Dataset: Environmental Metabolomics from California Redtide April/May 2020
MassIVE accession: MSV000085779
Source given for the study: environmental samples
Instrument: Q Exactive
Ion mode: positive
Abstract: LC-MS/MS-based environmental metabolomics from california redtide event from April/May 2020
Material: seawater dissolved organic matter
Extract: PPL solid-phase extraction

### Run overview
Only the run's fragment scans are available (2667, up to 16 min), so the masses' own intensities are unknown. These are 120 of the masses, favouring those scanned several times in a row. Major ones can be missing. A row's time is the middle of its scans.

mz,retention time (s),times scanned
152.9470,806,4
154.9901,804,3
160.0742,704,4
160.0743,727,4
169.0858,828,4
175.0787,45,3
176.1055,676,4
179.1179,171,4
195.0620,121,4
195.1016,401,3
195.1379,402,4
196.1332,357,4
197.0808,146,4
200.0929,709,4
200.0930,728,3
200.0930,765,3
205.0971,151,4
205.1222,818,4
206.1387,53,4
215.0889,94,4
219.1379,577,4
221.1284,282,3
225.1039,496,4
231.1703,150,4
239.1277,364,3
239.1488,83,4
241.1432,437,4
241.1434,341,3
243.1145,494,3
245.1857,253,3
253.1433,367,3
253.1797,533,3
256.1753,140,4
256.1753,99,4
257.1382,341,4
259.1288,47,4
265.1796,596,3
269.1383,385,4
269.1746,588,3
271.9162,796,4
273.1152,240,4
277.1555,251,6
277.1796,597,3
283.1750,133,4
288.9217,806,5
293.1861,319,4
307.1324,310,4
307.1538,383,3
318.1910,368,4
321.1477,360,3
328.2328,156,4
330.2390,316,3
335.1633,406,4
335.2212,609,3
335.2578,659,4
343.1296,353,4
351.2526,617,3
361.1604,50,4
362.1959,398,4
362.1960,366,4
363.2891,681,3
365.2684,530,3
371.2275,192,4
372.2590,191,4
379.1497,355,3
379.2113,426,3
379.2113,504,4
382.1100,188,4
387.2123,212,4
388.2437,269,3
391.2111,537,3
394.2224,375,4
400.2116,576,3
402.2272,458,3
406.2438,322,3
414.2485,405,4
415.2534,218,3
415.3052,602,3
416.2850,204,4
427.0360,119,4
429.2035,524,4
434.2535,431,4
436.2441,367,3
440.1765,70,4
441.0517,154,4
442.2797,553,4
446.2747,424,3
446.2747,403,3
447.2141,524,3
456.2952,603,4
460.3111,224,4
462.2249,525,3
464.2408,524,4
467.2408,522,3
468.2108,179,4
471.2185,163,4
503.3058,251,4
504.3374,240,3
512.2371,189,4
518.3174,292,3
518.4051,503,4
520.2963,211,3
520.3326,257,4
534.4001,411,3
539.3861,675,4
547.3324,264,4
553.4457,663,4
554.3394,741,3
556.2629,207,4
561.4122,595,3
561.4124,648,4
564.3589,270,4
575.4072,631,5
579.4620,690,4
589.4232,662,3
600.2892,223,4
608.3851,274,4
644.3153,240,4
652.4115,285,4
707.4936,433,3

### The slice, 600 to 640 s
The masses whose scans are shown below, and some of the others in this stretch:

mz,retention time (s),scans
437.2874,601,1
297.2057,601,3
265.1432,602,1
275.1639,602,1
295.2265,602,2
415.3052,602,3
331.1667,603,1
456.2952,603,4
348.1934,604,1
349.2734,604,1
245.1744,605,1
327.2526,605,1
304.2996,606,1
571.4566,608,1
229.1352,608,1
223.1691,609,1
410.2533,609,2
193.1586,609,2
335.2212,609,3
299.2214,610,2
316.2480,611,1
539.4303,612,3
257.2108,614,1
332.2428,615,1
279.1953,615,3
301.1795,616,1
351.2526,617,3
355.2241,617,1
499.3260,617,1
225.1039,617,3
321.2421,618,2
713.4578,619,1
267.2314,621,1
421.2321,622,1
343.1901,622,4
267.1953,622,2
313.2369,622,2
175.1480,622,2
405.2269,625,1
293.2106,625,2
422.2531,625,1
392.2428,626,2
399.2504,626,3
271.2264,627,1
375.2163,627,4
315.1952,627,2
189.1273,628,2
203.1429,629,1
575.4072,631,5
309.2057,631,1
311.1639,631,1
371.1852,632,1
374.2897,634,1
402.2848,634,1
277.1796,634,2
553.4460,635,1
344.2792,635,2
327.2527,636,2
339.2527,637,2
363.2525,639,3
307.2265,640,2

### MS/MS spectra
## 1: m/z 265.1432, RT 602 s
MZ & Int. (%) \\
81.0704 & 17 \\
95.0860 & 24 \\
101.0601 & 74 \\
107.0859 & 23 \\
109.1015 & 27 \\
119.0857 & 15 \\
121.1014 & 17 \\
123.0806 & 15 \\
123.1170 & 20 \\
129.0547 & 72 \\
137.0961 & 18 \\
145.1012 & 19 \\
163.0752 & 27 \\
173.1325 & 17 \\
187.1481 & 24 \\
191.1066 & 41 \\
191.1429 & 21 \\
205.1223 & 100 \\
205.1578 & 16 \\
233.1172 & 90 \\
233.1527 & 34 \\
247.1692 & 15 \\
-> C15H21O4+; most likely C15H20O4 as [M+H]+. No structure assigned.
Assigned peaks: 233.1172 C14H17O3+ loss of CH4O; 205.1223 C13H17O2+ loss of C2H4O2; 191.1429 C13H19O+ loss of C2H2O3; 191.1066 C12H15O2+ loss of C3H6O2; 187.1481 C14H19+ loss of CH2O4; 173.1325 C13H17+ loss of C2H4O4; 163.0752 C10H11O2+ loss of C5H10O2; 145.1012 C11H13+ loss of C4H8O4; 137.0961 C9H13O+ loss of C6H8O3; 129.0547 C6H9O3+ loss of C9H12O; 123.1170 C9H15+ loss of C6H6O4; 119.0857 C9H11+ loss of C6H10O4; 109.1015 C8H13+ loss of C7H8O4; 107.0859 C8H11+ loss of C7H10O4; 101.0601 C5H9O2+ loss of C10H12O2; 95.0860 C7H11+ loss of C8H10O4; 81.0704 C6H9+ loss of C9H12O4

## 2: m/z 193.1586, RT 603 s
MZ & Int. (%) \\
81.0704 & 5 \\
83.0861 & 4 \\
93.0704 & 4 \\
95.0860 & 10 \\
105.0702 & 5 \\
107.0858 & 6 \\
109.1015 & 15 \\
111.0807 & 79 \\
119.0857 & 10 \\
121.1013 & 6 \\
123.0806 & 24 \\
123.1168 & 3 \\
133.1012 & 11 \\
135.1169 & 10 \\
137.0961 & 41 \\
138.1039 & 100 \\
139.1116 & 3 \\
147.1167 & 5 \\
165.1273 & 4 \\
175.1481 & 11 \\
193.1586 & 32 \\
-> Ion formula C13H21O+; adduct and structure open.
Assigned peaks: 193.1586 C13H21O+ precursor; 175.1481 C13H19+ loss of H2O; 165.1273 C11H17O+ loss of C2H4; 147.1167 C11H15+ loss of C2H6O; 137.0961 C9H13O+ loss of C4H8; 135.1169 C10H15+ loss of C3H6O; 119.0857 C9H11+ loss of C4H10O; 111.0807 C7H11O+ loss of C6H10; 109.1015 C8H13+ loss of C5H8O; 107.0858 C8H11+ loss of C5H10O; 105.0702 C8H9+ loss of C5H12O; 95.0860 C7H11+ loss of C6H10O; 93.0704 C7H9+ loss of C6H12O; 83.0861 C6H11+ loss of C7H10O; 81.0704 C6H9+ loss of C7H12O

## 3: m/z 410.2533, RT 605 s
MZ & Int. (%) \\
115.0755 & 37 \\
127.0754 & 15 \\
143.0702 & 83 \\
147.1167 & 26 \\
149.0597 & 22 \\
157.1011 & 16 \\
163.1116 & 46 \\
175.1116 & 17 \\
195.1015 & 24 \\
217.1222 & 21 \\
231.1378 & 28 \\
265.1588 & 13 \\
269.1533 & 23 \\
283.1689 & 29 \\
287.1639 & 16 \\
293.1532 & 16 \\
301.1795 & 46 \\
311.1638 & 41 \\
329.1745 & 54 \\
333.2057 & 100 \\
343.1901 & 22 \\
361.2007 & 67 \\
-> C22H36NO6+; most likely C22H32O6 as [M+NH4]+. No structure assigned.
Assigned peaks: 361.2007 C21H29O5+; 343.1901 C21H27O4+; 333.2057 C20H29O4+ loss of C2H7NO2; 329.1745 C20H25O4+; 311.1638 C20H23O3+; 301.1795 C19H25O3+; 293.1532 C20H21O2+; 283.1689 C19H23O2+; 265.1588 C19H21O+; 231.1378 C15H19O2+ loss of C7H17NO4; 217.1222 C14H17O2+ loss of C8H19NO4; 195.1015 C11H15O3+; 175.1116 C12H15O+; 163.1116 C11H15O+; 157.1011 C12H13+; 149.0597 C9H9O2+; 147.1167 C11H15+; 143.0702 C7H11O3+; 127.0754 C7H11O2+; 115.0755 C6H11O2+

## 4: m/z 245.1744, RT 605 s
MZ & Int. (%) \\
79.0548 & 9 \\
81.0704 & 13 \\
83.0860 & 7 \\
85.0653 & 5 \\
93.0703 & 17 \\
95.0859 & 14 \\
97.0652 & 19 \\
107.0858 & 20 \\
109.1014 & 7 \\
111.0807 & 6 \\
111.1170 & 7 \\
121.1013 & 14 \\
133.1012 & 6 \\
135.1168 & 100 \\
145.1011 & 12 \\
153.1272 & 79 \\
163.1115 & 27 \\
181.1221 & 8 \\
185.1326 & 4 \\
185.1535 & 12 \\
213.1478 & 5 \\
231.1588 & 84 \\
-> C13H25O4+; most likely C13H24O4 as [M+H]+. No structure assigned. Class: Fatty Acyls.
Ranked candidates for C13H24O4 [M+H]+: 14% Dimethyl undecanedioate, COC(=O)CCCCCCCCCC(=O)OC; 4% 12-methoxy-12-oxododecanoic acid, COC(=O)CCCCCCCCCCC(=O)O; 82% not listed
Assigned peaks: 231.1588 C12H23O4+ loss of CH2; 185.1535 C11H21O2+ loss of C2H4O2; 181.1221 C11H17O2+; 163.1115 C11H15O+; 153.1272 C10H17O+ loss of C3H8O3; 145.1011 C11H13+; 135.1168 C10H15+; 111.1170 C8H15+ loss of C5H10O4; 111.0807 C7H11O+ loss of C6H14O3; 109.1014 C8H13+ loss of C5H12O4; 107.0858 C8H11+; 97.0652 C6H9O+ loss of C7H16O3; 95.0859 C7H11+ loss of C6H14O4; 93.0703 C7H9+; 85.0653 C5H9O+ loss of C8H16O3; 83.0860 C6H11+ loss of C7H14O4; 81.0704 C6H9+ loss of C7H16O4; 79.0548 C6H7+

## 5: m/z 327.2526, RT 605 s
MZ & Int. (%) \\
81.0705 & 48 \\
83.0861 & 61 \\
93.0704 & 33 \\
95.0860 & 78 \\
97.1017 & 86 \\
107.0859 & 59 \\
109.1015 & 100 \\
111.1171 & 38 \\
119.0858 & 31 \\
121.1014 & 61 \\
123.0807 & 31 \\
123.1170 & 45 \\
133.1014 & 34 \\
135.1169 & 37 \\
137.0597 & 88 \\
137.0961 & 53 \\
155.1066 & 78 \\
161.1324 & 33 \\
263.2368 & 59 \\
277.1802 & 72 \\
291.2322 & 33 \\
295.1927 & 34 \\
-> C19H35O4+; most likely C19H34O4 as [M+H]+. No structure assigned.
Assigned peaks: 291.2322 C19H31O2+ loss of 2 H2O; 263.2368 C18H31O+ loss of CH2O2 + H2O; 161.1324 C12H17+; 155.1066 C9H15O2+ loss of C10H20O2; 137.0961 C9H13O+ loss of C10H22O3; 137.0597 C8H9O2+; 135.1169 C10H15+ loss of C9H20O4; 123.1170 C9H15+; 119.0858 C9H11+; 111.1171 C8H15+; 109.1015 C8H13+; 107.0859 C8H11+; 97.1017 C7H13+; 95.0860 C7H11+; 93.0704 C7H9+; 83.0861 C6H11+; 81.0705 C6H9+

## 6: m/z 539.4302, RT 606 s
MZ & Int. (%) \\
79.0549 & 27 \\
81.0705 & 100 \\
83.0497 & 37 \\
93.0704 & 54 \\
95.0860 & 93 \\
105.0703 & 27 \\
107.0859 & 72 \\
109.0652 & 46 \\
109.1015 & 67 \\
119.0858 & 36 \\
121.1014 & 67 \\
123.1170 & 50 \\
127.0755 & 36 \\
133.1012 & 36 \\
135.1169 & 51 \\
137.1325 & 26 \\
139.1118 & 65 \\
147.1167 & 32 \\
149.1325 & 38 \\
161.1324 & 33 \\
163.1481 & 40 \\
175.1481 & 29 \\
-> Formula only (level 4): C32H58O6, [M+H]+.
Assigned peaks: 175.1481 C13H19+; 163.1481 C12H19+; 161.1324 C12H17+; 149.1325 C11H17+; 147.1167 C11H15+; 139.1118 C9H15O+; 137.1325 C10H17+; 135.1169 C10H15+; 127.0755 C7H11O2+; 123.1170 C9H15+; 119.0858 C9H11+; 109.1015 C8H13+; 109.0652 C7H9O+; 107.0859 C8H11+; 105.0703 C8H9+; 95.0860 C7H11+; 93.0704 C7H9+; 83.0497 C5H7O+; 81.0705 C6H9+; 79.0549 C6H7+

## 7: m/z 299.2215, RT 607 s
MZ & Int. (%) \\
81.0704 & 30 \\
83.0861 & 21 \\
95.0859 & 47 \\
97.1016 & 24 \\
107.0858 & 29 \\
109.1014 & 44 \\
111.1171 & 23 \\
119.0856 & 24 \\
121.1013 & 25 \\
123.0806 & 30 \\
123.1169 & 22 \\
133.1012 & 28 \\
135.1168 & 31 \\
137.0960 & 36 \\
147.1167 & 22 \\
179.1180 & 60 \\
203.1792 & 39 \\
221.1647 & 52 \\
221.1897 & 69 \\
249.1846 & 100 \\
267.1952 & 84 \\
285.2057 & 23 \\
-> Tentatively the lipid FA 16:2;O2 methyl ester (C17H30O4, [M+H]+).
Assigned peaks: 285.2057 C16H29O4+ loss of CH2; 267.1952 C16H27O3+ loss of CH4O; 249.1846 C16H25O2+; 221.1897 C15H25O+ loss of C2H6O3; 203.1792 C15H23+; 147.1167 C11H15+; 137.0960 C9H13O+ loss of C8H18O3; 135.1168 C10H15+ loss of C7H16O4; 123.1169 C9H15+ loss of C8H16O4; 119.0856 C9H11+; 111.1171 C8H15+ loss of C9H16O4; 109.1014 C8H13+ loss of C9H18O4; 107.0858 C8H11+ loss of C9H20O4; 97.1016 C7H13+; 95.0859 C7H11+; 83.0861 C6H11+; 81.0704 C6H9+

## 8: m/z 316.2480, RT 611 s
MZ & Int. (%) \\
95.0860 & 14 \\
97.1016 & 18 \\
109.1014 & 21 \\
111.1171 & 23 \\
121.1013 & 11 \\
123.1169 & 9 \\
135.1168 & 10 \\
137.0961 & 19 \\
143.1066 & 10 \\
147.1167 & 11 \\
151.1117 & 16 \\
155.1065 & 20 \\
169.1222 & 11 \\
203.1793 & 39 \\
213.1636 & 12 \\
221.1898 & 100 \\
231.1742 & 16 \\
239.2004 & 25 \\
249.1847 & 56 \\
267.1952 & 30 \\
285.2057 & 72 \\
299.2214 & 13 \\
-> Comes out with scan 7, and the two masses fit one molecule, C17H30O4, as [M+H]+ there and [M+NH4]+ here. The ion is then C17H34NO4+.
Assigned peaks: 299.2214 C17H31O4+ loss of NH3; 285.2057 C16H29O4+ loss of CH5N; 267.1952 C16H27O3+; 249.1847 C16H25O2+; 239.2004 C15H27O2+ loss of C2H7NO2; 231.1742 C16H23O+; 221.1898 C15H25O+; 213.1636 C16H21+; 203.1793 C15H23+; 169.1222 C10H17O2+ loss of C7H17NO2; 155.1065 C9H15O2+ loss of C8H19NO2; 151.1117 C10H15O+; 147.1167 C11H15+; 143.1066 C8H15O2+ loss of C9H19NO2; 137.0961 C9H13O+; 135.1168 C10H15+; 123.1169 C9H15+ loss of C8H19NO4; 111.1171 C8H15+; 109.1014 C8H13+; 97.1016 C7H13+; 95.0860 C7H11+

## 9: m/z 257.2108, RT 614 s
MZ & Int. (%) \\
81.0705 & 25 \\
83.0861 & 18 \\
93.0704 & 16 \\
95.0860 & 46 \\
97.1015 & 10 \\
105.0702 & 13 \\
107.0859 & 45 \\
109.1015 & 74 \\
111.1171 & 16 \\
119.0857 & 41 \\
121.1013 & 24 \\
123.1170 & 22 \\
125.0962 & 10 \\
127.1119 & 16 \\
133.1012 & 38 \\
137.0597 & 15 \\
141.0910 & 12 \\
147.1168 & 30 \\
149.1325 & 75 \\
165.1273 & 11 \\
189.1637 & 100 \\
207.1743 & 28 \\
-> C15H29O3+; most likely C15H28O3 as [M+H]+. No structure assigned.
Assigned peaks: 207.1743 C14H23O+; 189.1637 C14H21+; 141.0910 C8H13O2+ loss of C7H16O; 127.1119 C8H15O+ loss of C7H14O2; 125.0962 C8H13O+ loss of C7H16O2; 123.1170 C9H15+ loss of C6H14O3; 119.0857 C9H11+; 111.1171 C8H15+ loss of C7H14O3; 109.1015 C8H13+ loss of C7H16O3; 107.0859 C8H11+; 105.0702 C8H9+; 97.1015 C7H13+ loss of C8H16O3; 95.0860 C7H11+ loss of C8H18O3; 93.0704 C7H9+; 83.0861 C6H11+ loss of C9H18O3; 81.0705 C6H9+ loss of C9H20O3

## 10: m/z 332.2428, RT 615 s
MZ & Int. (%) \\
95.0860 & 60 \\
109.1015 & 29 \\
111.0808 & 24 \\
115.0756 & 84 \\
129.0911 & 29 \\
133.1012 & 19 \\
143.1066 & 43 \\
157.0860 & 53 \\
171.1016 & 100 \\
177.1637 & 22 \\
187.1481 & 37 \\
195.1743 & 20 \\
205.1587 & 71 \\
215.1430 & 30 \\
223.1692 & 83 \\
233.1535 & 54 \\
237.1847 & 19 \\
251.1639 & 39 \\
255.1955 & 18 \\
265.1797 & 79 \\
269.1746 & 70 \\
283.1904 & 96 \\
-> Ion formula C17H34NO5+; adduct and structure open. Class: Fatty Acyls.
Assigned peaks: 283.1904 C16H27O4+; 269.1746 C15H25O4+; 265.1797 C16H25O3+; 255.1955 C15H27O3+ loss of C2H7NO2; 251.1639 C15H23O3+; 237.1847 C15H25O2+; 233.1535 C15H21O2+; 223.1692 C14H23O2+; 215.1430 C15H19O+; 205.1587 C14H21O+; 195.1743 C13H23O+ loss of C4H11NO4; 187.1481 C14H19+; 177.1637 C13H21+; 171.1016 C9H15O3+ loss of C8H19NO2; 157.0860 C8H13O3+ loss of C9H21NO2; 143.1066 C8H15O2+ loss of C9H19NO3; 129.0911 C7H13O2+; 115.0756 C6H11O2+; 111.0808 C7H11O+; 109.1015 C8H13+; 95.0860 C7H11+

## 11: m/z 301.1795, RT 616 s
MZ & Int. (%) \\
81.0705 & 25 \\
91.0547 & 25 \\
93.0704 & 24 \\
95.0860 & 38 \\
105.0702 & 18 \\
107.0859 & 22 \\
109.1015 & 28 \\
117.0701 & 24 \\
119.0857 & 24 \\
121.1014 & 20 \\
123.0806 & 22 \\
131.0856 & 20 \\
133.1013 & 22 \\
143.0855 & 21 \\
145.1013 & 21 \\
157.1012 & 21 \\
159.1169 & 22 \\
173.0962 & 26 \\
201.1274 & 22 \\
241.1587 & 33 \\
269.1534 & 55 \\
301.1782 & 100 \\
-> Neutral losses: CH4O to 269.1534, C2H4O2 to 241.1587. Tentative formulas, best first: C19H25O3+ 0.89. Under C19H25O3+: fragments: 269.1534 C18H21O2+, 241.1587 C17H21O+, 201.1274 C14H17O+, 173.0962 C12H13O+, 159.1169 C12H15+, 157.1012 C12H13+, 145.1013 C11H13+, 143.0855 C11H11+, 131.0856 C10H11+, 119.0857 C9H11+, 117.0701 C9H9+, 109.1015 C8H13+, 107.0859 C8H11+, 105.0702 C8H9+, 95.0860 C7H11+, 93.0704 C7H9+, 91.0547 C7H7+, 81.0705 C6H9+.

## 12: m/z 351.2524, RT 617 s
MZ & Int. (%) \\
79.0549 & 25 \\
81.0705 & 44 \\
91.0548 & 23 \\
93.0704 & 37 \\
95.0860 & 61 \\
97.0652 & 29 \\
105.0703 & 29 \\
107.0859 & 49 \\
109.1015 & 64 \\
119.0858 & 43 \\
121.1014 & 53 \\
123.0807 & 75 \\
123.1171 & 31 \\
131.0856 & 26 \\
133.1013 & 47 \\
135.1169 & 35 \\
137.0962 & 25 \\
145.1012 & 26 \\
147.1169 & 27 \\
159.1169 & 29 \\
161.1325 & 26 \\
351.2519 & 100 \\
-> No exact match. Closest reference: Oxandrolone, CC12COC(=O)CC1CCC1C2CCC2(C)C1CCC2(C)O ([M+H]+ 307.2268), shifted by +44.0262 (+C2H4O). 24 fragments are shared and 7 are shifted. Ion C21H35O4+, neutral C21H34O4. The formula is firmer than the structure.
Assigned peaks: 351.2519 C21H35O4+ precursor; 159.1169 C12H15+ loss of C9H20O4; 147.1169 C11H15+; 145.1012 C11H13+; 137.0962 C9H13O+; 135.1169 C10H15+; 131.0856 C10H11+; 123.1171 C9H15+; 119.0858 C9H11+; 109.1015 C8H13+; 107.0859 C8H11+; 105.0703 C8H9+; 97.0652 C6H9O+; 95.0860 C7H11+; 93.0704 C7H9+; 91.0548 C7H7+; 81.0705 C6H9+; 79.0549 C6H7+

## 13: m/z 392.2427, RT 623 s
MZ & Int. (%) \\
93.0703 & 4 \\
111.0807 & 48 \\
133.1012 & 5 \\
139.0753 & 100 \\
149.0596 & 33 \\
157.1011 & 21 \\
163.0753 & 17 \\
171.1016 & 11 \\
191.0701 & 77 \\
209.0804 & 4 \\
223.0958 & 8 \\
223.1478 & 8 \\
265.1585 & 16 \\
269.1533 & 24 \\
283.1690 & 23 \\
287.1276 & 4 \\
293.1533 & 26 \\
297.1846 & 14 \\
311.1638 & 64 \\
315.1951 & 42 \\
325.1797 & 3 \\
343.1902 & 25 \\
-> C22H34NO5+; most likely C22H30O5 as [M+NH4]+. No structure assigned.
Ranked candidates for C22H30O5 [M+NH4]+: 9% COC(=O)C(C(=O)OC)C(C)=CC=CC(=O)C=CC1C(C)=CCCC1(C)C; 4% COC1=CC(C)C2CC3OC(=O)CC4C(C)=C(OC)CC(C2(C)C1=O)C34C; 87% not listed
Assigned peaks: 343.1902 C21H27O4+; 315.1951 C20H27O3+ loss of C2H7NO2; 311.1638 C20H23O3+; 297.1846 C20H25O2+; 293.1533 C20H21O2+; 283.1690 C19H23O2+; 265.1585 C19H21O+; 223.0958 C12H15O4+ loss of C10H19NO; 209.0804 C11H13O4+ loss of C11H21NO; 191.0701 C11H11O3+; 171.1016 C9H15O3+; 163.0753 C10H11O2+; 157.1011 C12H13+; 149.0596 C9H9O2+; 139.0753 C8H11O2+; 111.0807 C7H11O+

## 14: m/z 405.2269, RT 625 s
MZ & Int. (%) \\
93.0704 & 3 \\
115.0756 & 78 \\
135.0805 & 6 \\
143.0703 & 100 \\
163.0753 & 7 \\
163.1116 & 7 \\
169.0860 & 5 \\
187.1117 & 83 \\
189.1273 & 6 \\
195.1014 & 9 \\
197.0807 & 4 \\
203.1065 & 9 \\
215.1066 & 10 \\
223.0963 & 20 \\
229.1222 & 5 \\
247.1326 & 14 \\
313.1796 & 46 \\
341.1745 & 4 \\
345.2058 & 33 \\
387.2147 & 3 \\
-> Ion formula C23H33O6+; adduct and structure open.
Assigned peaks: 345.2058 C21H29O4+ loss of C2H4O2; 313.1796 C20H25O3+ loss of C3H8O3; 247.1326 C15H19O3+ loss of C8H14O3; 229.1222 C15H17O2+ loss of C8H16O4; 223.0963 C12H15O4+ loss of C11H18O2; 215.1066 C14H15O2+ loss of C9H18O4; 203.1065 C13H15O2+; 197.0807 C10H13O4+; 195.1014 C11H15O3+; 189.1273 C13H17O+; 187.1117 C13H15O+; 169.0860 C9H13O3+; 163.1116 C11H15O+; 163.0753 C10H11O2+; 143.0703 C7H11O3+; 135.0805 C9H11O+; 115.0756 C6H11O2+

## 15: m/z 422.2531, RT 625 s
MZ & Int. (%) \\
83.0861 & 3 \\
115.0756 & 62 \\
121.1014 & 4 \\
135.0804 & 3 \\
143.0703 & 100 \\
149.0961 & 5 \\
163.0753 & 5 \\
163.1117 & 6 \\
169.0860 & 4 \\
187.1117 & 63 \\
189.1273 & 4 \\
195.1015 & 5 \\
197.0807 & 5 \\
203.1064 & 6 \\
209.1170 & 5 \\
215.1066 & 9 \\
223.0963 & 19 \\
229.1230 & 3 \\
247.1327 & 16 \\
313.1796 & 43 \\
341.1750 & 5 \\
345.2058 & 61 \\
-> C23H36NO6+; most likely C23H32O6 as [M+NH4]+. No structure assigned.
Assigned peaks: 345.2058 C21H29O4+ loss of C2H7NO2; 341.1750 C21H25O4+; 313.1796 C20H25O3+; 247.1327 C15H19O3+ loss of C8H17NO3; 223.0963 C12H15O4+ loss of C11H21NO2; 215.1066 C14H15O2+; 209.1170 C12H17O3+; 203.1064 C13H15O2+; 197.0807 C10H13O4+; 195.1015 C11H15O3+; 189.1273 C13H17O+; 187.1117 C13H15O+; 169.0860 C9H13O3+; 163.1117 C11H15O+; 163.0753 C10H11O2+; 149.0961 C10H13O+; 143.0703 C7H11O3+; 115.0756 C6H11O2+

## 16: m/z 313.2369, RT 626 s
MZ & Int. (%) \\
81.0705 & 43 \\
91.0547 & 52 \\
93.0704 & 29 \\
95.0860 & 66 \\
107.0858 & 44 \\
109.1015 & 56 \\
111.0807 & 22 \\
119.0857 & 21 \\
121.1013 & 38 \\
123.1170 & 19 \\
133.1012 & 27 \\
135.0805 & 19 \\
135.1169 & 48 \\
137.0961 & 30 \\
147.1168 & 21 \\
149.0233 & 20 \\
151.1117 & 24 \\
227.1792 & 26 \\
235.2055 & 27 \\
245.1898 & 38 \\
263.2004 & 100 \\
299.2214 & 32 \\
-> Ion formula C18H33O4+; adduct and structure open.
Assigned peaks: 299.2214 C17H31O4+ loss of CH2; 263.2004 C17H27O2+; 245.1898 C17H25O+; 235.2055 C16H27O+ loss of C2H6O3; 227.1792 C17H23+; 151.1117 C10H15O+ loss of C8H18O3; 147.1168 C11H15+; 137.0961 C9H13O+ loss of C9H20O3; 135.1169 C10H15+ loss of C8H18O4; 135.0805 C9H11O+; 123.1170 C9H15+ loss of C9H18O4; 119.0857 C9H11+; 111.0807 C7H11O+; 109.1015 C8H13+; 107.0858 C8H11+; 95.0860 C7H11+; 93.0704 C7H9+; 91.0547 C7H7+; 81.0705 C6H9+

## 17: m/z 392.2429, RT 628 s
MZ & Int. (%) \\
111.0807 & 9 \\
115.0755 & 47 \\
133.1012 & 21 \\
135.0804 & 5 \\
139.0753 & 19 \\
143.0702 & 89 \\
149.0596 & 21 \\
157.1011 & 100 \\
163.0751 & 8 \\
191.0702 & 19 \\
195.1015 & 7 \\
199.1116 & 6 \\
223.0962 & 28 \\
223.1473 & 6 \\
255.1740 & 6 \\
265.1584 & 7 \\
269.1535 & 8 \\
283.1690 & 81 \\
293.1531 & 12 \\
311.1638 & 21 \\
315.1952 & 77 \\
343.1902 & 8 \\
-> Ion formula C22H34NO5+; adduct and structure open.
Assigned peaks: 343.1902 C21H27O4+; 315.1952 C20H27O3+ loss of C2H7NO2; 311.1638 C20H23O3+; 293.1531 C20H21O2+; 283.1690 C19H23O2+; 265.1584 C19H21O+; 255.1740 C18H23O+ loss of C4H11NO4; 223.0962 C12H15O4+ loss of C10H19NO; 199.1116 C14H15O+ loss of C8H19NO4; 195.1015 C11H15O3+ loss of C11H19NO2; 191.0702 C11H11O3+; 163.0751 C10H11O2+; 157.1011 C12H13+; 149.0596 C9H9O2+; 143.0702 C7H11O3+; 139.0753 C8H11O2+; 135.0804 C9H11O+; 115.0755 C6H11O2+; 111.0807 C7H11O+

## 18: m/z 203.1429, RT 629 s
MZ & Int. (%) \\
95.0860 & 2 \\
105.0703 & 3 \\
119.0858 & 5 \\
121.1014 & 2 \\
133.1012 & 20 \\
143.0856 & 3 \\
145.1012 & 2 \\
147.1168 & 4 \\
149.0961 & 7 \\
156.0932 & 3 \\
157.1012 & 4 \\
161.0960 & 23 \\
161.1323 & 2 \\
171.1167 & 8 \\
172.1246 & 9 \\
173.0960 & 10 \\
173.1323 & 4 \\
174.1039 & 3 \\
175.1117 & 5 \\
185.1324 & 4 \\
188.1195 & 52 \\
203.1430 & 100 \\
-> Ion formula C14H19O+; adduct and structure open.
Assigned peaks: 203.1430 C14H19O+ precursor; 188.1195 C13H16O+•; 185.1324 C14H17+ loss of H2O; 175.1117 C12H15O+ loss of C2H4; 173.1323 C13H17+ loss of CH2O; 173.0960 C12H13O+ loss of C2H6; 172.1246 C13H16+•; 171.1167 C13H15+ loss of CH4O; 161.1323 C12H17+ loss of C2H2O; 161.0960 C11H13O+ loss of C3H6; 157.1012 C12H13+ loss of C2H6O; 149.0961 C10H13O+ loss of C4H6; 147.1168 C11H15+ loss of C3H4O; 145.1012 C11H13+ loss of C3H6O; 143.0856 C11H11+ loss of C3H8O; 119.0858 C9H11+ loss of C5H8O; 105.0703 C8H9+ loss of C6H10O; 95.0860 C7H11+ loss of C7H8O

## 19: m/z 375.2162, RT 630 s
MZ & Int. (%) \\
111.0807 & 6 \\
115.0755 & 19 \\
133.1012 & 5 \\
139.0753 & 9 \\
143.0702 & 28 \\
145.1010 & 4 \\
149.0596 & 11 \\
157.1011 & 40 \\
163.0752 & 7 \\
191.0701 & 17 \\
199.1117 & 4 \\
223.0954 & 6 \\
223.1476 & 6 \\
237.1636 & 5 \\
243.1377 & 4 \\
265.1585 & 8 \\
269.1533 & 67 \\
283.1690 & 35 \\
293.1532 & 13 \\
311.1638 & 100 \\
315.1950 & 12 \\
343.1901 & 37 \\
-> Ion formula C22H31O5+; adduct and structure open.
Assigned peaks: 343.1901 C21H27O4+ loss of CH4O; 315.1950 C20H27O3+ loss of C2H4O2; 311.1638 C20H23O3+; 293.1532 C20H21O2+; 283.1690 C19H23O2+ loss of C3H8O3; 269.1533 C18H21O2+ loss of C4H10O3; 265.1585 C19H21O+; 243.1377 C16H19O2+ loss of C6H12O3; 237.1636 C18H21+ loss of C4H10O5; 223.1476 C17H19+ loss of C5H12O5; 199.1117 C14H15O+ loss of C8H16O4; 191.0701 C11H11O3+ loss of C11H20O2; 163.0752 C10H11O2+; 157.1011 C12H13+; 149.0596 C9H9O2+; 143.0702 C7H11O3+; 139.0753 C8H11O2+; 115.0755 C6H11O2+; 111.0807 C7H11O+

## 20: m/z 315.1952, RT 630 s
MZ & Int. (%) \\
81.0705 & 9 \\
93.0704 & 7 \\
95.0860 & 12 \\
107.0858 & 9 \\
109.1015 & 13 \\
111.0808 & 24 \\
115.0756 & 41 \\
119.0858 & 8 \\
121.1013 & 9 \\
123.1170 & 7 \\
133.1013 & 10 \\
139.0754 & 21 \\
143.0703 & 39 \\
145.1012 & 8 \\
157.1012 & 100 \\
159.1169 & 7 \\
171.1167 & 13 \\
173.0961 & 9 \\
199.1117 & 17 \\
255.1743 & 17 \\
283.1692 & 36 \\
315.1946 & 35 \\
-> Ion formula C20H27O3+; adduct and structure open.
Assigned peaks: 315.1946 C20H27O3+ precursor; 283.1692 C19H23O2+ loss of CH4O; 255.1743 C18H23O+ loss of C2H4O2; 199.1117 C14H15O+ loss of C6H12O2; 173.0961 C12H13O+ loss of C8H14O2; 171.1167 C13H15+ loss of C7H12O3; 159.1169 C12H15+ loss of C8H12O3; 157.1012 C12H13+ loss of C8H14O3; 145.1012 C11H13+ loss of C9H14O3; 143.0703 C7H11O3+ loss of C13H16; 139.0754 C8H11O2+ loss of C12H16O; 123.1170 C9H15+ loss of C11H12O3; 119.0858 C9H11+ loss of C11H16O3; 115.0756 C6H11O2+; 111.0808 C7H11O+; 109.1015 C8H13+; 107.0858 C8H11+; 95.0860 C7H11+; 93.0704 C7H9+; 81.0705 C6H9+

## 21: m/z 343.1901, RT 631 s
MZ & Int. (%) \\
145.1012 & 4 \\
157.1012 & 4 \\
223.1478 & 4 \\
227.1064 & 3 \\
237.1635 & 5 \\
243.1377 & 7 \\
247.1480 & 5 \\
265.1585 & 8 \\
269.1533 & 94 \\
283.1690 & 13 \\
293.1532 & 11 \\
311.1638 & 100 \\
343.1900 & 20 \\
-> Ion formula C21H27O4+; adduct and structure open.
Assigned peaks: 343.1900 C21H27O4+ precursor; 311.1638 C20H23O3+ loss of CH4O; 293.1532 C20H21O2+; 283.1690 C19H23O2+ loss of C2H4O2; 269.1533 C18H21O2+ loss of C3H6O2; 265.1585 C19H21O+ loss of C2H6O3; 247.1480 C19H19+; 243.1377 C16H19O2+ loss of C5H8O2; 237.1635 C18H21+ loss of C3H6O4; 223.1478 C17H19+ loss of C4H8O4; 157.1012 C12H13+ loss of C9H14O4

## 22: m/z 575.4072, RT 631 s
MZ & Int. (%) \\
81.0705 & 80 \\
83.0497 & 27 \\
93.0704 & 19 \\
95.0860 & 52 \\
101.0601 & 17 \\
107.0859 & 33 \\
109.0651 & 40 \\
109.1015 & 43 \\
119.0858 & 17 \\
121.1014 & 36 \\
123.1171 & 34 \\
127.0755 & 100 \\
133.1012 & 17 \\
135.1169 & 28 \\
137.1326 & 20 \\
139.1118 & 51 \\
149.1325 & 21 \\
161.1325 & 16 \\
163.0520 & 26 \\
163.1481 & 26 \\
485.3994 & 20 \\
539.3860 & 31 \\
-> Neutral losses: 2 H2O to 539.3860. Fragments with one fitting formula: 163.1481 C12H19+, 161.1325 C12H17+, 149.1325 C11H17+, 139.1118 C9H15O+, 137.1326 C10H17+, 135.1169 C10H15+, 127.0755 C7H11O2+, 123.1171 C9H15+, 119.0858 C9H11+, 109.1015 C8H13+, 109.0651 C7H9O+, 107.0859 C8H11+, 101.0601 C5H9O2+, 95.0860 C7H11+, 93.0704 C7H9+, 83.0497 C5H7O+.

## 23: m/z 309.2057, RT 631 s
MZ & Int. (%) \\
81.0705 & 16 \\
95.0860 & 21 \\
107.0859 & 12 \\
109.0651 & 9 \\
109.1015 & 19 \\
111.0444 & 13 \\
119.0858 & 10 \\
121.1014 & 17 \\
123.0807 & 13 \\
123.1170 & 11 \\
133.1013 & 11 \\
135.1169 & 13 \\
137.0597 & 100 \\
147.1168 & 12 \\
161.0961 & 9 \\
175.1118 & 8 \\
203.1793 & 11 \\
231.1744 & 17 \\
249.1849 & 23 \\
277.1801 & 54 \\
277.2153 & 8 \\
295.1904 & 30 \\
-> C18H29O4+; most likely C18H28O4 as [M+H]+. No structure assigned.
Assigned peaks: 295.1904 C17H27O4+ loss of CH2; 277.1801 C17H25O3+ loss of CH4O; 249.1849 C16H25O2+ loss of C2H4O2; 231.1744 C16H23O+ loss of C2H6O3; 203.1793 C15H23+ loss of C3H6O4; 175.1118 C12H15O+ loss of C6H14O3; 161.0961 C11H13O+ loss of C7H16O3; 147.1168 C11H15+ loss of C7H14O4; 137.0597 C8H9O2+ loss of C10H20O2; 135.1169 C10H15+ loss of C8H14O4; 123.1170 C9H15+ loss of C9H14O4; 119.0858 C9H11+ loss of C9H18O4; 111.0444 C6H7O2+ loss of C12H22O2; 109.1015 C8H13+; 109.0651 C7H9O+; 107.0859 C8H11+; 95.0860 C7H11+; 81.0705 C6H9+

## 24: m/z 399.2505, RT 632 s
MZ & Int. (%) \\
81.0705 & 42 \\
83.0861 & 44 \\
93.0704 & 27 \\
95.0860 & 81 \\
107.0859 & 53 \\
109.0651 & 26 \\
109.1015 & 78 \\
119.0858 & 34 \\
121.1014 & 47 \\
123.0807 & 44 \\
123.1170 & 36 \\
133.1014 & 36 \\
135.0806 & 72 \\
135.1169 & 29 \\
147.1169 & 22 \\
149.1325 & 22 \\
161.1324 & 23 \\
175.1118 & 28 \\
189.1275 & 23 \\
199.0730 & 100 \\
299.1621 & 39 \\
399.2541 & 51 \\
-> Best ion formula, uncertain: C25H35O4+.
Ranked candidates: 5% manoalide, CC(=CCCC1=CCC(C2=CC(=O)OC2O)OC1O)CCC1=C(C)CCCC1(C)C as [M+H-H2O]+; 3% CC(=CC=CC(C)CCCC(C)C=C1OC(=O)C(C)=C1O)CCCc1ccoc1 as [M+H]+; 3% variabilin 50eV CID, CC(=CCCc1ccoc1)CCC=C(C)CCCC(C)C=C1OC(=O)C(C)=C1O as [M+H]+; 89% not listed
Assigned peaks: 399.2541 C25H35O4+ precursor; 189.1275 C13H17O+; 175.1118 C12H15O+; 161.1324 C12H17+; 149.1325 C11H17+; 147.1169 C11H15+; 135.1169 C10H15+; 135.0806 C9H11O+; 123.1170 C9H15+; 119.0858 C9H11+; 109.1015 C8H13+; 109.0651 C7H9O+; 107.0859 C8H11+; 95.0860 C7H11+; 93.0704 C7H9+; 83.0861 C6H11+; 81.0705 C6H9+

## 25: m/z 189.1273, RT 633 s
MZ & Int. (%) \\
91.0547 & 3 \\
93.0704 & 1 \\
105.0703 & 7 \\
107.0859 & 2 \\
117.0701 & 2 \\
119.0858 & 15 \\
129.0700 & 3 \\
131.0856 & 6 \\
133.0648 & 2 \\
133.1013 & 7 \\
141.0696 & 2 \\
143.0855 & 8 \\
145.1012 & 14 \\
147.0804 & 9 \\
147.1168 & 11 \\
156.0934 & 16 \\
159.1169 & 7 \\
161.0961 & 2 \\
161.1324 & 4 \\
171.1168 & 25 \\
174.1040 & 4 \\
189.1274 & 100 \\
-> Ion formula C13H17O+; adduct and structure open.
Assigned peaks: 189.1274 C13H17O+ precursor; 174.1040 C12H14O+•; 171.1168 C13H15+ loss of H2O; 161.1324 C12H17+ loss of CO; 161.0961 C11H13O+ loss of C2H4; 159.1169 C12H15+ loss of CH2O; 156.0934 C12H12+•; 147.1168 C11H15+ loss of C2H2O; 147.0804 C10H11O+ loss of C3H6; 145.1012 C11H13+ loss of C2H4O; 143.0855 C11H11+ loss of C2H6O; 141.0696 C11H9+; 133.0648 C9H9O+ loss of C4H8; 131.0856 C10H11+ loss of C3H6O; 129.0700 C10H9+ loss of C3H8O; 119.0858 C9H11+ loss of C4H6O; 117.0701 C9H9+ loss of C4H8O; 107.0859 C8H11+ loss of C5H6O; 105.0703 C8H9+ loss of C5H8O; 93.0704 C7H9+ loss of C6H8O; 91.0547 C7H7+ loss of C6H10O

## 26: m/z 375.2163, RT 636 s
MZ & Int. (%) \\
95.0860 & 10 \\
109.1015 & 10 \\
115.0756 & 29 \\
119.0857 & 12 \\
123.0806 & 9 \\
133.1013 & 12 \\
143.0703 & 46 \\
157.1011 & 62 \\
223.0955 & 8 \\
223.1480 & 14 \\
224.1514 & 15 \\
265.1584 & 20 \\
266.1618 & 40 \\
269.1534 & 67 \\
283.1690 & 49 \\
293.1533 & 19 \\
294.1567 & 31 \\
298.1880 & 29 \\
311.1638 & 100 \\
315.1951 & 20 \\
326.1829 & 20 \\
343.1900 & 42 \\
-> Ion formula C22H31O5+; adduct and structure open.
Assigned peaks: 343.1900 C21H27O4+ loss of CH4O; 315.1951 C20H27O3+ loss of C2H4O2; 311.1638 C20H23O3+; 293.1533 C20H21O2+; 283.1690 C19H23O2+ loss of C3H8O3; 269.1534 C18H21O2+ loss of C4H10O3; 265.1584 C19H21O+; 223.1480 C17H19+ loss of C5H12O5; 157.1011 C12H13+; 143.0703 C7H11O3+; 119.0857 C9H11+; 115.0756 C6H11O2+; 109.1015 C8H13+; 95.0860 C7H11+

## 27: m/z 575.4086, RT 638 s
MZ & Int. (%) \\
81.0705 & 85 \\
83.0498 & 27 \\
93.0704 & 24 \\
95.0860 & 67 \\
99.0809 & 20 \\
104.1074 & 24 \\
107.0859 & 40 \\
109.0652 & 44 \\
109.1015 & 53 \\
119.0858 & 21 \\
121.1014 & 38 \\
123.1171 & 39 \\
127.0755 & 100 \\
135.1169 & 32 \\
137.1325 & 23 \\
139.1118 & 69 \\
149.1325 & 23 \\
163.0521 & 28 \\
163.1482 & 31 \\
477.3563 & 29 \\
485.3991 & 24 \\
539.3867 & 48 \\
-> Fragments with one fitting formula: 163.1482 C12H19+, 149.1325 C11H17+, 139.1118 C9H15O+, 137.1325 C10H17+, 135.1169 C10H15+, 127.0755 C7H11O2+, 123.1171 C9H15+, 119.0858 C9H11+, 109.1015 C8H13+, 109.0652 C7H9O+, 107.0859 C8H11+, 104.1074 C5H14NO+, 99.0809 C6H11O+, 95.0860 C7H11+, 93.0704 C7H9+, 81.0705 C6H9+.

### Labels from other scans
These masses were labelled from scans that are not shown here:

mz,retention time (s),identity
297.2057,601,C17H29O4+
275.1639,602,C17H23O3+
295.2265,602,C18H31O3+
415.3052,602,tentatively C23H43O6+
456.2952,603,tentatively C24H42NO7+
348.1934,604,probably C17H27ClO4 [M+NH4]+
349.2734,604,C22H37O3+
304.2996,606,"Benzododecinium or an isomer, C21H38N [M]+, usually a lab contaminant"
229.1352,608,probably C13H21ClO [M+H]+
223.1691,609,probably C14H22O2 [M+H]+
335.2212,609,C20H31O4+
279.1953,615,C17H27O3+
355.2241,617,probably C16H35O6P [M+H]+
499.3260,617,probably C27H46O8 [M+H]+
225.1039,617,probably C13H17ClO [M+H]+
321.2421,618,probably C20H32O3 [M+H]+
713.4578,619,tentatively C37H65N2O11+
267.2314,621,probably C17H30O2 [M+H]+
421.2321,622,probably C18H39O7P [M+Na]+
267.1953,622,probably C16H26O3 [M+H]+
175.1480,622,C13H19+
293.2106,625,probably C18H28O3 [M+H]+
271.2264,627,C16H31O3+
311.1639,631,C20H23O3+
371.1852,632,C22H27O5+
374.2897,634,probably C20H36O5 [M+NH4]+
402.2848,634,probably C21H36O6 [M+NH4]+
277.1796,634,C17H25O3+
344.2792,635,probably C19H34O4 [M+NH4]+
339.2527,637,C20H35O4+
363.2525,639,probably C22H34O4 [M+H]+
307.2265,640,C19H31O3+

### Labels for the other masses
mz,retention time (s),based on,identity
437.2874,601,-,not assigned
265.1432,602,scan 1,probably C15H20O4 [M+H]+
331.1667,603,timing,probably [M+H]+ of the molecule that gives 348.1934 (C17H27ClO4)
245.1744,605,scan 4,probably C13H24O4 [M+H]+
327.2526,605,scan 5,probably C19H34O4 [M+H]+
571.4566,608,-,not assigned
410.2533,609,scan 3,probably C22H32O6 [M+NH4]+
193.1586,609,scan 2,C13H21O+
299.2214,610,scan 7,"tentatively FA 16:2;O2 methyl ester, C17H30O4 [M+H]+"
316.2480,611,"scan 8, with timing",probably [M+NH4]+ of the molecule that gives 299.2214 (tentatively FA 16:2;O2 methyl ester)
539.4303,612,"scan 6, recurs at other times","probably C32H58O6 [M+H]+ (perhaps background, or a peak's tail)"
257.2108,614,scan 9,probably C15H28O3 [M+H]+
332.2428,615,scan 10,C17H34NO5+
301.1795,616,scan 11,not assigned
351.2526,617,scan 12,probably C21H34O4 [M+H]+
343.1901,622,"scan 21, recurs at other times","C21H27O4+ (perhaps background, or a peak's tail)"
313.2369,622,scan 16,C18H33O4+
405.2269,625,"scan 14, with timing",probably [M+H]+ of the molecule that gives 422.2531 (C23H32O6)
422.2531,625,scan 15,probably C23H32O6 [M+NH4]+
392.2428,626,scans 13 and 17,probably C22H30O5 [M+NH4]+
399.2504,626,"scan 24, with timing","tentatively C25H35O4+, though it may just be [M+H]+ of the molecule that gives 421.2321 (C18H39O7P)"
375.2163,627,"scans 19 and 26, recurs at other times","C22H31O5+ (perhaps background, or a peak's tail)"
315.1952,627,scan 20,C20H27O3+
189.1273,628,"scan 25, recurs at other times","C13H17O+ (perhaps background, or a peak's tail)"
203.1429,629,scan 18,C14H19O+
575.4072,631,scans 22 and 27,not assigned
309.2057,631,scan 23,probably C18H28O4 [M+H]+
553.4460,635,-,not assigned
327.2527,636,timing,probably [M+H]+ of the molecule that gives 344.2792 (C19H34O4)

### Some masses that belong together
- At 604 s, 2 masses probably come from one molecule, C17H27ClO4: 348.1934 [M+NH4]+ and 331.1667 [M+H]+.
- At 610 s, 2 masses probably come from one molecule, tentatively FA 16:2;O2 methyl ester (C17H30O4): 299.2214 [M+H]+ and 316.2480 [M+NH4]+.
- At 625 s, 2 masses probably come from one molecule, C23H32O6: 422.2531 [M+NH4]+ and 405.2269 [M+H]+.
- At 635 s, 2 masses probably come from one molecule, C19H34O4: 344.2792 [M+NH4]+ and 327.2527 [M+H]+.